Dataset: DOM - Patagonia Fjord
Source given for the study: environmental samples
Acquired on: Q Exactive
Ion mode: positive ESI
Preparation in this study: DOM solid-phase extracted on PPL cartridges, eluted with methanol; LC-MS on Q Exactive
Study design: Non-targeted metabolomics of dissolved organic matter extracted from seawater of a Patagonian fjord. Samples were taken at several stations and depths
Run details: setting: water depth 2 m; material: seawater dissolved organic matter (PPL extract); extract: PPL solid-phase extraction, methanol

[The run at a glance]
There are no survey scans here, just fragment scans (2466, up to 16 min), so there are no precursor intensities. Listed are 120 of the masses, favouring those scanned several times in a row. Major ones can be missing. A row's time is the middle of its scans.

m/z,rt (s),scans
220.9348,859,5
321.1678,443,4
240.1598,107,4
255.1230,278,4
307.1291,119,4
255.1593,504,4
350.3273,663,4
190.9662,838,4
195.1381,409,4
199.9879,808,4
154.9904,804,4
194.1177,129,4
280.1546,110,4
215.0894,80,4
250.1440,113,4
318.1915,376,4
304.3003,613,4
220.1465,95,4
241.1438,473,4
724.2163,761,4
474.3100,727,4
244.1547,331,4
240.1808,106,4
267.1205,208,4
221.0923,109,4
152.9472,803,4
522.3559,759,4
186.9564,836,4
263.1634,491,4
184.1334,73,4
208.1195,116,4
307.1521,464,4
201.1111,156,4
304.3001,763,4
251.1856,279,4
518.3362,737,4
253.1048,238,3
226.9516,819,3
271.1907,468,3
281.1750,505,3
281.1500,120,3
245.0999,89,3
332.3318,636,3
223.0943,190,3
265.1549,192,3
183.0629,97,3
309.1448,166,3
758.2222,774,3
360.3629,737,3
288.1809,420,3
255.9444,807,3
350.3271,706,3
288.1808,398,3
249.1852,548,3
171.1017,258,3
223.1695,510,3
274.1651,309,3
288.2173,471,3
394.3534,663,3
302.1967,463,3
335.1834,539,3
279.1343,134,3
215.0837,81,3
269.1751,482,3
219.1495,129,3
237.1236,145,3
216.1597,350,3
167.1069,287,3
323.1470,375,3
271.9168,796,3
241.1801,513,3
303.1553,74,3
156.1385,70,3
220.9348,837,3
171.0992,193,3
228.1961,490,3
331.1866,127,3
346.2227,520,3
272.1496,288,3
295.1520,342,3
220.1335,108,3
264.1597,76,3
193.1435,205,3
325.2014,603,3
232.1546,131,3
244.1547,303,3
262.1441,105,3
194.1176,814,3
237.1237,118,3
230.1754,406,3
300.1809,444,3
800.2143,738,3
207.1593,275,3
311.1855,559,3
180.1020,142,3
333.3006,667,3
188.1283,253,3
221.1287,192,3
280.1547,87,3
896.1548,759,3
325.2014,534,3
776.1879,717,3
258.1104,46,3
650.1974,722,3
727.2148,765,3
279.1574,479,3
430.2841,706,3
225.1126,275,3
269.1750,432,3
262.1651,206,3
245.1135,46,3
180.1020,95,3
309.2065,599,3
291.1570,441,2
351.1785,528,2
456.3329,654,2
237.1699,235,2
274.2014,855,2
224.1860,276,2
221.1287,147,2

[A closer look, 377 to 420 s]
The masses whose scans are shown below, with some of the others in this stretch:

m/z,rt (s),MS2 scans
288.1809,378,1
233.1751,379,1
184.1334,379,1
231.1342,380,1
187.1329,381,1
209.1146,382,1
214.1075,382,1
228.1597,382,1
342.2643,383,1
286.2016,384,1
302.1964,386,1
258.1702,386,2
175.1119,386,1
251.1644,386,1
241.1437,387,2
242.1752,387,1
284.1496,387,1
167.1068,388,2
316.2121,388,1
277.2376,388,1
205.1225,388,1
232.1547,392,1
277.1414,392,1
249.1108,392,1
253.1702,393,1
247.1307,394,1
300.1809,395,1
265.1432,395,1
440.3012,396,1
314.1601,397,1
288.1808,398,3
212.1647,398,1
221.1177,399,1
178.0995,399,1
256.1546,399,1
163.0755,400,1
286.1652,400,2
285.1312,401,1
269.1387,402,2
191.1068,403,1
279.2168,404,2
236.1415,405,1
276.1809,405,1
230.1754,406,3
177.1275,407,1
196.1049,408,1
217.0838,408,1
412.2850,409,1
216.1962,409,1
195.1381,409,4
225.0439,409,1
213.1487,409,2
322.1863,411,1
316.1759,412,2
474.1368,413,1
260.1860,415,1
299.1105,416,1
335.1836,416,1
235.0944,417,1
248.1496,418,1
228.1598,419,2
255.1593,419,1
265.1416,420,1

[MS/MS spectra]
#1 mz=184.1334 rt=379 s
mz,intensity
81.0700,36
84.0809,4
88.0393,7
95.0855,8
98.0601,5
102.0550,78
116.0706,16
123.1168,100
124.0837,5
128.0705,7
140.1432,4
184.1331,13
Composition C10H18NO2+; not identified further.
Fragment ions:
81.0700: C6H9+
88.0393: C3H6NO2+
95.0855: C7H11+
98.0601: C5H8NO+
102.0550: C4H8NO2+
116.0706: C5H10NO2+
123.1168: C9H15+
128.0705: C6H10NO2+
140.1432: C9H18N+
184.1331: C10H18NO2+ (precursor)

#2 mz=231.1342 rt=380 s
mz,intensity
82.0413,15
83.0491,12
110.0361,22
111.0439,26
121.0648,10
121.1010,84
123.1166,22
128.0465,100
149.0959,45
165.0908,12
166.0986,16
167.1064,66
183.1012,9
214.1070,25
Ion C10H19N2O4+, likely [M+NH4]+ of C10H15NO4; structure open.
Fragment ions:
83.0491: C5H7O+
110.0361: C6H6O2+•
111.0439: C6H7O2+
121.0648: C8H9O+
123.1166: C9H15+
214.1070: C10H16NO4+

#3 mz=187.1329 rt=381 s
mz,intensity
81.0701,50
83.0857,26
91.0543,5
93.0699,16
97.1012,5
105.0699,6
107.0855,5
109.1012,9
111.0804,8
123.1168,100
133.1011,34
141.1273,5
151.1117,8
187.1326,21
Ion C10H19O3+, likely [M+H]+ of C10H18O3; structure open.
Fragment ions:
81.0701: C6H9+
83.0857: C6H11+
91.0543: C7H7+
93.0699: C7H9+
97.1012: C7H13+
105.0699: C8H9+
107.0855: C8H11+
109.1012: C8H13+
111.0804: C7H11O+
123.1168: C9H15+
133.1011: C10H13+
141.1273: C9H17O+
151.1117: C10H15O+
187.1326: C10H19O3+ (precursor)

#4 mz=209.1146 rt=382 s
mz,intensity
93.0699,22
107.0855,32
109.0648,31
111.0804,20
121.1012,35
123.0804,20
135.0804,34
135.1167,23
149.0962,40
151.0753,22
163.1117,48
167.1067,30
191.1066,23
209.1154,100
Comes out with scan 3, and the two masses fit one molecule, C10H18O3, as [M+H]+ there and [M+Na]+ here. That would make the ion C10H18NaO3+.
Fragment ions:
93.0699: C7H9+
107.0855: C8H11+
109.0648: C7H9O+
111.0804: C7H11O+
135.0804: C9H11O+
135.1167: C10H15+
149.0962: C10H13O+
167.1067: C10H15O2+
209.1154: C10H18NaO3+ (precursor)

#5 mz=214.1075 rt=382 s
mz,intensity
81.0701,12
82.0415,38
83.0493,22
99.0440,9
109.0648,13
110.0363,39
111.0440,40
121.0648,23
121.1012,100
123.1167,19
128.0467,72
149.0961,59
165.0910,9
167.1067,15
Comes out with scan 2, and the two masses fit one molecule, C10H15NO4, as [M+NH4]+ there and [M+H]+ here. The ion is then C10H16NO4+.
Fragment ions:
81.0701: C6H9+
83.0493: C5H7O+
99.0440: C5H7O2+
109.0648: C7H9O+
110.0363: C6H6O2+•
111.0440: C6H7O2+
121.0648: C8H9O+
123.1167: C9H15+

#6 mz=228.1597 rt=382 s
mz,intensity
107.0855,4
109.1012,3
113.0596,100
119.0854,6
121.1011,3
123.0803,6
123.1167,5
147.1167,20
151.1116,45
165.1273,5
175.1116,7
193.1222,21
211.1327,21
Composition C12H22NO3+; not identified further.
Fragment ions:
107.0855: C8H11+
113.0596: C6H9O2+
119.0854: C9H11+
123.1167: C9H15+
147.1167: C11H15+
151.1116: C10H15O+
165.1273: C11H17O+
175.1116: C12H15O+
193.1222: C12H17O2+
211.1327: C12H19O3+

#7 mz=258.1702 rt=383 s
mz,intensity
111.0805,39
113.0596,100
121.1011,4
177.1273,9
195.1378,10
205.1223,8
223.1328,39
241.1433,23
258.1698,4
Composition C13H24NO4+; not identified further. Class: Lactones.
Fragment ions:
111.0805: C7H11O+
113.0596: C6H9O2+
177.1273: C12H17O+
195.1378: C12H19O2+
205.1223: C13H17O2+
223.1328: C13H19O3+
241.1433: C13H21O4+
258.1698: C13H24NO4+ (precursor)

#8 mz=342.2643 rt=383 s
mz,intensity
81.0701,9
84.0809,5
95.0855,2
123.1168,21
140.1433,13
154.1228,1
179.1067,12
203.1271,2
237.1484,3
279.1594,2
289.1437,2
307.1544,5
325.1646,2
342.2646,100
Composition C19H36NO4+; not identified further.
Fragment ions:
81.0701: C6H9+
84.0809: C5H10N+
95.0855: C7H11+
123.1168: C9H15+
140.1433: C9H18N+
154.1228: C9H16NO+
179.1067: C11H15O2+
203.1271: C10H19O4+
342.2646: C19H36NO4+ (precursor)

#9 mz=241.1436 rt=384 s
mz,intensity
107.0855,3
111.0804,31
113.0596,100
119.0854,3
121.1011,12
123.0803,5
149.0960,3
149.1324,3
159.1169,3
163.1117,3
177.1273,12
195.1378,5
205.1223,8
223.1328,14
Composition C13H21O4+; not identified further.
Fragment ions:
111.0804: C7H11O+
113.0596: C6H9O2+
177.1273: C12H17O+
195.1378: C12H19O2+
205.1223: C13H17O2+
223.1328: C13H19O3+

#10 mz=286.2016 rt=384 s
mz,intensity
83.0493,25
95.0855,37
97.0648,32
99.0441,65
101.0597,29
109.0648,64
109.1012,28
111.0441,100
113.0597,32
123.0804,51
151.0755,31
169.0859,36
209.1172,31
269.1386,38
Ion C15H28NO4+, likely [M+NH4]+ of C15H24O4; structure open.
Fragment ions:
83.0493: C5H7O+
95.0855: C7H11+
97.0648: C6H9O+
99.0441: C5H7O2+
101.0597: C5H9O2+
109.0648: C7H9O+
109.1012: C8H13+
111.0441: C6H7O2+
113.0597: C6H9O2+
151.0755: C9H11O2+
169.0859: C9H13O3+
209.1172: C12H17O3+

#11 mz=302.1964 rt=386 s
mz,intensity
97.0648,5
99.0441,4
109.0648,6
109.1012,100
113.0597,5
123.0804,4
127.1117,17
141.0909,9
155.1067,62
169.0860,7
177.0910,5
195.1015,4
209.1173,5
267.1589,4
Ion C15H28NO5+, likely [M+NH4]+ of C15H24O5; structure open.
Fragment ions:
97.0648: C6H9O+
109.0648: C7H9O+
109.1012: C8H13+
113.0597: C6H9O2+
127.1117: C8H15O+
141.0909: C8H13O2+
155.1067: C9H15O2+
169.0860: C9H13O3+
209.1173: C12H17O3+

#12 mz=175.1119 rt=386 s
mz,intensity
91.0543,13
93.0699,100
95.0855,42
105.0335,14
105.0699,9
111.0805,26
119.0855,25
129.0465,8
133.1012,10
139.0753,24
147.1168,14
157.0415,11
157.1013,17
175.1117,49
Composition C12H15O+; not identified further.
Fragment ions:
91.0543: C7H7+
93.0699: C7H9+
95.0855: C7H11+
105.0335: C7H5O+
105.0699: C8H9+
111.0805: C7H11O+
119.0855: C9H11+
133.1012: C10H13+
147.1168: C11H15+
157.1013: C12H13+
175.1117: C12H15O+ (precursor)

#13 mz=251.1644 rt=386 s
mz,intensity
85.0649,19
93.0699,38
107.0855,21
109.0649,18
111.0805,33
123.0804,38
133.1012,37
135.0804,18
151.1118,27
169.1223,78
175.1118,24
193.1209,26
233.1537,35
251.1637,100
Composition C15H23O3+; not identified further.
Fragment ions:
85.0649: C5H9O+
93.0699: C7H9+
107.0855: C8H11+
109.0649: C7H9O+
111.0805: C7H11O+
133.1012: C10H13+
135.0804: C9H11O+
151.1118: C10H15O+
169.1223: C10H17O2+
175.1118: C12H15O+
233.1537: C15H21O2+
251.1637: C15H23O3+ (precursor)

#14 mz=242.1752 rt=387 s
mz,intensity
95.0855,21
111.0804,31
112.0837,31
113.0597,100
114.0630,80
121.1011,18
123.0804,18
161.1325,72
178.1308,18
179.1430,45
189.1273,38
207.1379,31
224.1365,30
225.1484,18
Ion C13H24NO3+, likely [M+NH4]+ of C13H20O3; structure open.
Fragment ions:
95.0855: C7H11+
111.0804: C7H11O+
113.0597: C6H9O2+
161.1325: C12H17+
179.1430: C12H19O+
189.1273: C13H17O+
207.1379: C13H19O2+
225.1484: C13H21O3+

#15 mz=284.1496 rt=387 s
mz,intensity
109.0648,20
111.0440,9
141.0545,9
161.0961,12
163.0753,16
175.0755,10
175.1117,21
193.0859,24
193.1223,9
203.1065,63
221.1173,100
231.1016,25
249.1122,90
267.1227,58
Level 3: related to the [M+NH4]+ ion of Ambrosic acid, C=C(C(=O)O)C1CC2(C)C(=O)CCC23OC1CC3C, with +O -CH2 (+1.9793 Da). (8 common, 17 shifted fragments) That gives C14H18O5 ([M+NH4]+). Treat the relationship as a lead only.
Fragment ions:
109.0648: C7H9O+
111.0440: C6H7O2+
161.0961: C11H13O+
163.0753: C10H11O2+
175.0755: C11H11O2+
175.1117: C12H15O+
193.1223: C12H17O2+
203.1065: C13H15O2+
221.1173: C13H17O3+
231.1016: C14H15O3+
249.1122: C14H17O4+
267.1227: C14H19O5+

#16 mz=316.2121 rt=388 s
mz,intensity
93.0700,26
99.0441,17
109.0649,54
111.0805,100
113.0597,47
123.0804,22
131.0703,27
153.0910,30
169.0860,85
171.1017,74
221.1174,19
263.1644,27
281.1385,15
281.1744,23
Ion C16H30NO5+, likely [M+NH4]+ of C16H26O5; structure open.
Fragment ions:
93.0700: C7H9+
99.0441: C5H7O2+
109.0649: C7H9O+
111.0805: C7H11O+
113.0597: C6H9O2+
131.0703: C6H11O3+
153.0910: C9H13O2+
169.0860: C9H13O3+
171.1017: C9H15O3+
221.1174: C13H17O3+
263.1644: C16H23O3+
281.1744: C16H25O4+

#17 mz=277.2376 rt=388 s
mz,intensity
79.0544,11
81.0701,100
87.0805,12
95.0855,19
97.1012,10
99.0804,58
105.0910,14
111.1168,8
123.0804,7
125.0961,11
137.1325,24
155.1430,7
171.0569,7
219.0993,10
Ion C15H33O4+, likely [M+H]+ of C15H32O4; structure open.
Fragment ions:
79.0544: C6H7+
81.0701: C6H9+
87.0805: C5H11O+
95.0855: C7H11+
97.1012: C7H13+
99.0804: C6H11O+
105.0910: C5H13O2+
111.1168: C8H15+
125.0961: C8H13O+
137.1325: C10H17+

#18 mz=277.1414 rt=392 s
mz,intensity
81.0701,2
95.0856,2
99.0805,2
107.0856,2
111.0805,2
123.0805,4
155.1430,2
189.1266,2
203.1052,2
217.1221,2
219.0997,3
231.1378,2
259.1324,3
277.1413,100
Ion C14H22NaO4+, likely [M+Na]+ of C14H22O4; structure open. Another ion of the same compound would help confirm this.
Fragment ions:
81.0701: C6H9+
95.0856: C7H11+
99.0805: C6H11O+
107.0856: C8H11+
111.0805: C7H11O+
155.1430: C10H19O+
189.1266: C13H17O+
203.1052: C11H16NaO2+
217.1221: C14H17O2+
219.0997: C11H16NaO3+
277.1413: C14H22NaO4+ (precursor)

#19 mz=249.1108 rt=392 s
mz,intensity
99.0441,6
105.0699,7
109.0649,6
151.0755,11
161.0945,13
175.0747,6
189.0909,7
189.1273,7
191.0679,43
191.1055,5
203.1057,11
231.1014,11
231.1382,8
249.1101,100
Ion C12H18NaO4+, likely [M+Na]+ of C12H18O4; structure open.
Fragment ions:
99.0441: C5H7O2+
105.0699: C8H9+
109.0649: C7H9O+
151.0755: C9H11O2+
161.0945: C9H14NaO+
175.0747: C11H11O2+
189.0909: C12H13O2+
191.0679: C9H12NaO3+
249.1101: C12H18NaO4+ (precursor)

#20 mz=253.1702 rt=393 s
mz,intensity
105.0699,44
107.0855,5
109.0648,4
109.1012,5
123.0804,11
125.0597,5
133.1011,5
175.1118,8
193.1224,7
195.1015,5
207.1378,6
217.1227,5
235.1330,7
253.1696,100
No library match. Ranked ion formulas (unconfirmed): C17H21N2+ 0.11. Small ions: 133.1011 C10H13+, 109.1012 C8H13+, 107.0855 C8H11+, 105.0699 C8H9+.

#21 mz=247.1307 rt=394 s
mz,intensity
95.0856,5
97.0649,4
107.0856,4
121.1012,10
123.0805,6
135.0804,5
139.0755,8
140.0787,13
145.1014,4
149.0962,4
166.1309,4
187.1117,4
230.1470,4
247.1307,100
Ion C13H20NaO3+, likely [M+Na]+ of C13H20O3; structure open. Another ion of the same compound would help confirm this.
Fragment ions:
95.0856: C7H11+
97.0649: C6H9O+
107.0856: C8H11+
135.0804: C9H11O+
139.0755: C8H11O2+
145.1014: C11H13+
149.0962: C10H13O+
187.1117: C13H15O+
247.1307: C13H20NaO3+ (precursor)

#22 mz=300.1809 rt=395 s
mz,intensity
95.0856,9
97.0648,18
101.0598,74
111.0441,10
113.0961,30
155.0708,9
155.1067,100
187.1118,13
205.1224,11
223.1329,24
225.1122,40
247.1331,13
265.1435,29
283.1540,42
Ion C15H26NO5+, likely [M+NH4]+ of C15H22O5; structure open.
Fragment ions:
95.0856: C7H11+
97.0648: C6H9O+
101.0598: C5H9O2+
111.0441: C6H7O2+
113.0961: C7H13O+
155.0708: C8H11O3+
155.1067: C9H15O2+
187.1118: C13H15O+
205.1224: C13H17O2+
223.1329: C13H19O3+
225.1122: C12H17O4+
247.1331: C15H19O3+
265.1435: C15H21O4+
283.1540: C15H23O5+

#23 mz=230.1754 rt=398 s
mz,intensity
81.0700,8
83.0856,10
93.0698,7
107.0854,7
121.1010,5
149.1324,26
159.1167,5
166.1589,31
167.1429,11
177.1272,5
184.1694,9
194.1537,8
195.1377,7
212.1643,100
Ion C12H24NO3+, likely [M+H]+ of C12H23NO3; structure open. Class: Fatty Acyls.
Possible structures for C12H23NO3 [M+H]+ (probability):
0.21 12-amino-12-oxododecanoic acid, NC(=O)CCCCCCCCCCC(=O)O (in silico)
0.79 not listed
Fragment ions:
81.0700: C6H9+
83.0856: C6H11+
93.0698: C7H9+
107.0854: C8H11+
149.1324: C11H17+
159.1167: C12H15+
166.1589: C11H20N+
167.1429: C11H19O+
177.1272: C12H17O+
184.1694: C11H22NO+
194.1537: C12H20NO+
195.1377: C12H19O2+
212.1643: C12H22NO2+

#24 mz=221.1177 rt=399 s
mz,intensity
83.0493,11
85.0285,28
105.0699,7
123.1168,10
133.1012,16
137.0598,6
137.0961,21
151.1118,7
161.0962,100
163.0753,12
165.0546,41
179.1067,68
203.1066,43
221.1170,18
Composition C13H17O3+; not identified further.
Fragment ions:
83.0493: C5H7O+
85.0285: C4H5O2+
105.0699: C8H9+
123.1168: C9H15+
133.1012: C10H13+
137.0598: C8H9O2+
137.0961: C9H13O+
151.1118: C10H15O+
161.0962: C11H13O+
163.0753: C10H11O2+
165.0546: C9H9O3+
179.1067: C11H15O2+
203.1066: C13H15O2+
221.1170: C13H17O3+ (precursor)

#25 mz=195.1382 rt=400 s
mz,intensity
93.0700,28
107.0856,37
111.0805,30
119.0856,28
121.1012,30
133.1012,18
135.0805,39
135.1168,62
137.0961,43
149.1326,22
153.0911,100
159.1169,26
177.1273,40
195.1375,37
Composition C12H19O2+; not identified further.
Fragment ions:
93.0700: C7H9+
107.0856: C8H11+
111.0805: C7H11O+
119.0856: C9H11+
133.1012: C10H13+
135.0805: C9H11O+
135.1168: C10H15+
137.0961: C9H13O+
149.1326: C11H17+
153.0911: C9H13O2+
159.1169: C12H15+
177.1273: C12H17O+
195.1375: C12H19O2+ (precursor)

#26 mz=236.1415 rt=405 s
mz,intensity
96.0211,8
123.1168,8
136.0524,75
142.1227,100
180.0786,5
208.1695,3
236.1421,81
Tentative composition C12H23KNO+. Another ion of the same compound would help confirm this.
Fragment ions:
96.0211: C3H7KN+
123.1168: C9H15+
136.0524: C6H11KN+
142.1227: C8H16NO+
180.0786: C8H15KNO+
236.1421: C12H23KNO+ (precursor)

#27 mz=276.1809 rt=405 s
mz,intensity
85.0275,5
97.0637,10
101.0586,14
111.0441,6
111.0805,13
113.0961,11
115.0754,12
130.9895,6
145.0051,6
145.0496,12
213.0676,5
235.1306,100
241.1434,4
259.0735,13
Composition C13H26NO5+; not identified further. This scan alone may not settle the call. Much of the strong signal is not assigned to this ion.

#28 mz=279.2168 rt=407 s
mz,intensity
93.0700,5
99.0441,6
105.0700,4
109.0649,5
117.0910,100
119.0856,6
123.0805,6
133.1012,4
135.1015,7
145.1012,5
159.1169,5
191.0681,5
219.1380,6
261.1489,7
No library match. Ranked ion formulas (unconfirmed): C14H31O5+ 0.37. Small ions: 135.1015 C6H15O3+, 117.0910 C6H13O2+.

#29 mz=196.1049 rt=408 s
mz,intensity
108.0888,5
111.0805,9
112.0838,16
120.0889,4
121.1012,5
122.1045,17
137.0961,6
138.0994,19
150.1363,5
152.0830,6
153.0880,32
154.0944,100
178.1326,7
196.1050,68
Composition C11H15O3+; not identified further. What was isolated is the M+1 isotope of that ion.

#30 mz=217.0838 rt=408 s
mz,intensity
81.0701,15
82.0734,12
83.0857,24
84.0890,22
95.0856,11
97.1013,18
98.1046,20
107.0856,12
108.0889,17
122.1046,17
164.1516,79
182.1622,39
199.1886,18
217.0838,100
Composition C11H14NaO3+; not identified further. Another ion of the same compound would help confirm this. Much of the strong signal is not assigned to this ion.

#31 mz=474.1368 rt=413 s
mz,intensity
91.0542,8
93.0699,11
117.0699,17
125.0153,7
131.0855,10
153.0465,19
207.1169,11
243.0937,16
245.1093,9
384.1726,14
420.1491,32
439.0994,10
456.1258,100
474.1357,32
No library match. Ranked ion formulas (unconfirmed): C26H27ClNNaO2P+ 0.14. Neutral losses: H2O to 456.1258. Small ions: 131.0855 C10H11+, 117.0699 C9H9+, 93.0699 C7H9+, 91.0542 C7H7+.

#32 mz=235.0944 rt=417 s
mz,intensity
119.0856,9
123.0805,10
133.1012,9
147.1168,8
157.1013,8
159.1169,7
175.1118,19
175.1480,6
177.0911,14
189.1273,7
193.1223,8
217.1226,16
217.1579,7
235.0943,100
Composition C11H16NaO4+; not identified further. Another ion of the same compound would help confirm this.
Fragment ions:
119.0856: C9H11+
133.1012: C10H13+
177.0911: C11H13O2+
235.0943: C11H16NaO4+ (precursor)

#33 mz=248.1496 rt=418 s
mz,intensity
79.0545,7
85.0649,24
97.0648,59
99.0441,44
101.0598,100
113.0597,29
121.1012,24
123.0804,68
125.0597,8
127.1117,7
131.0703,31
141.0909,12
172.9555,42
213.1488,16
Ion C11H22NO5+, likely [M+NH4]+ of C11H18O5; structure open.
Fragment ions:
79.0545: C6H7+
85.0649: C5H9O+
97.0648: C6H9O+
99.0441: C5H7O2+
101.0598: C5H9O2+
113.0597: C6H9O2+
125.0597: C7H9O2+
127.1117: C8H15O+
131.0703: C6H11O3+
141.0909: C8H13O2+

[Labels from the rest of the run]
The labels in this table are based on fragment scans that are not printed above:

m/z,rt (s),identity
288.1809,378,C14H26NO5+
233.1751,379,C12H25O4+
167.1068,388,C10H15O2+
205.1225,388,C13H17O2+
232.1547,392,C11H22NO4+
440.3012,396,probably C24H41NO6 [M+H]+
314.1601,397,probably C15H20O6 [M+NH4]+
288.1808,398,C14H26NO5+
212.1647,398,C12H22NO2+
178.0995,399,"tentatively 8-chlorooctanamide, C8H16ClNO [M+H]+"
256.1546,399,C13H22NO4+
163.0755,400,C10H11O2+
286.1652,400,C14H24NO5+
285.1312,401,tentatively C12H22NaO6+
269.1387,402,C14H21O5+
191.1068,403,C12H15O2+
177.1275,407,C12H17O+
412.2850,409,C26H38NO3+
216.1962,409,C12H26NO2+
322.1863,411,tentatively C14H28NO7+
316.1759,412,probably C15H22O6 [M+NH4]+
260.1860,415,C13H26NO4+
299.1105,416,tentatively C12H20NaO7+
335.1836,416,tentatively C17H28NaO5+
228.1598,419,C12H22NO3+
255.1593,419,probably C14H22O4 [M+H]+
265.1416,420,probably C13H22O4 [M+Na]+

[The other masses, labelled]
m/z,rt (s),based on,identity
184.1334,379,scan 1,C10H18NO2+
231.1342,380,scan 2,probably C10H15NO4 [M+NH4]+
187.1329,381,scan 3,probably C10H18O3 [M+H]+
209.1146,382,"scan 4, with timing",probably [M+Na]+ of the molecule that gives 187.1329 (C10H18O3)
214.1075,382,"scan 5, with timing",probably [M+H]+ of the molecule that gives 231.1342 (C10H15NO4)
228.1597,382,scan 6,C12H22NO3+
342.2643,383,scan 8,C19H36NO4+
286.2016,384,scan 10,probably C15H24O4 [M+NH4]+
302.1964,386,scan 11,probably C15H24O5 [M+NH4]+
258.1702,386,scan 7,C13H24NO4+
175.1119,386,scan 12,C12H15O+
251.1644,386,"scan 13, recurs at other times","C15H23O3+ (perhaps background, or a peak's tail)"
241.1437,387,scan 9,C13H21O4+
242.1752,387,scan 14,probably C13H20O3 [M+NH4]+
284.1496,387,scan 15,probably C14H18O5 [M+NH4]+
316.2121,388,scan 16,probably C16H26O5 [M+NH4]+
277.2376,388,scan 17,probably C15H32O4 [M+H]+
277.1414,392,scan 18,probably C14H22O4 [M+Na]+
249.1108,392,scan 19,probably C12H18O4 [M+Na]+
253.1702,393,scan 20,unassigned
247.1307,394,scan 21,probably C13H20O3 [M+Na]+
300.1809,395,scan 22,probably C15H22O5 [M+NH4]+
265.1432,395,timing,probably [M+H-H2O]+ of the molecule that gives 300.1809 (C15H22O5)
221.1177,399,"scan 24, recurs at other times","C13H17O3+ (perhaps background, or a peak's tail)"
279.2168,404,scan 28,unassigned
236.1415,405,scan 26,tentatively C12H23KNO+
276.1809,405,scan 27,probably C13H26NO5+ (the spectrum may be mixed)
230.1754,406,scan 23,probably C12H23NO3 [M+H]+
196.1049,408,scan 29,perhaps an isotope peak of C11H15O3+
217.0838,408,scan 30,probably C11H14NaO3+ (the spectrum may be mixed)
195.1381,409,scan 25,C12H19O2+
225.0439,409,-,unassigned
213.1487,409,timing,probably [M+H-NH3]+ of the molecule that gives 230.1754 (C12H23NO3)
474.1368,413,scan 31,unassigned
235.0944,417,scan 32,probably C11H16NaO4+
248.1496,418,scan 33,probably C11H18O5 [M+NH4]+

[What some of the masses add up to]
- At 380 s, 2 masses probably come from one molecule, C10H15NO4: 231.1342 [M+NH4]+ and 214.1075 [M+H]+.
- At 381 s, 2 masses probably come from one molecule, C10H18O3: 187.1329 [M+H]+ and 209.1146 [M+Na]+.
- At 395 s, 2 masses probably come from one molecule, C15H22O5: 300.1809 [M+NH4]+ and 265.1432 [M+H-H2O]+.
- At 406 s, 2 masses probably come from one molecule, C12H23NO3: 230.1754 [M+H]+ and 213.1487 [M+H-NH3]+.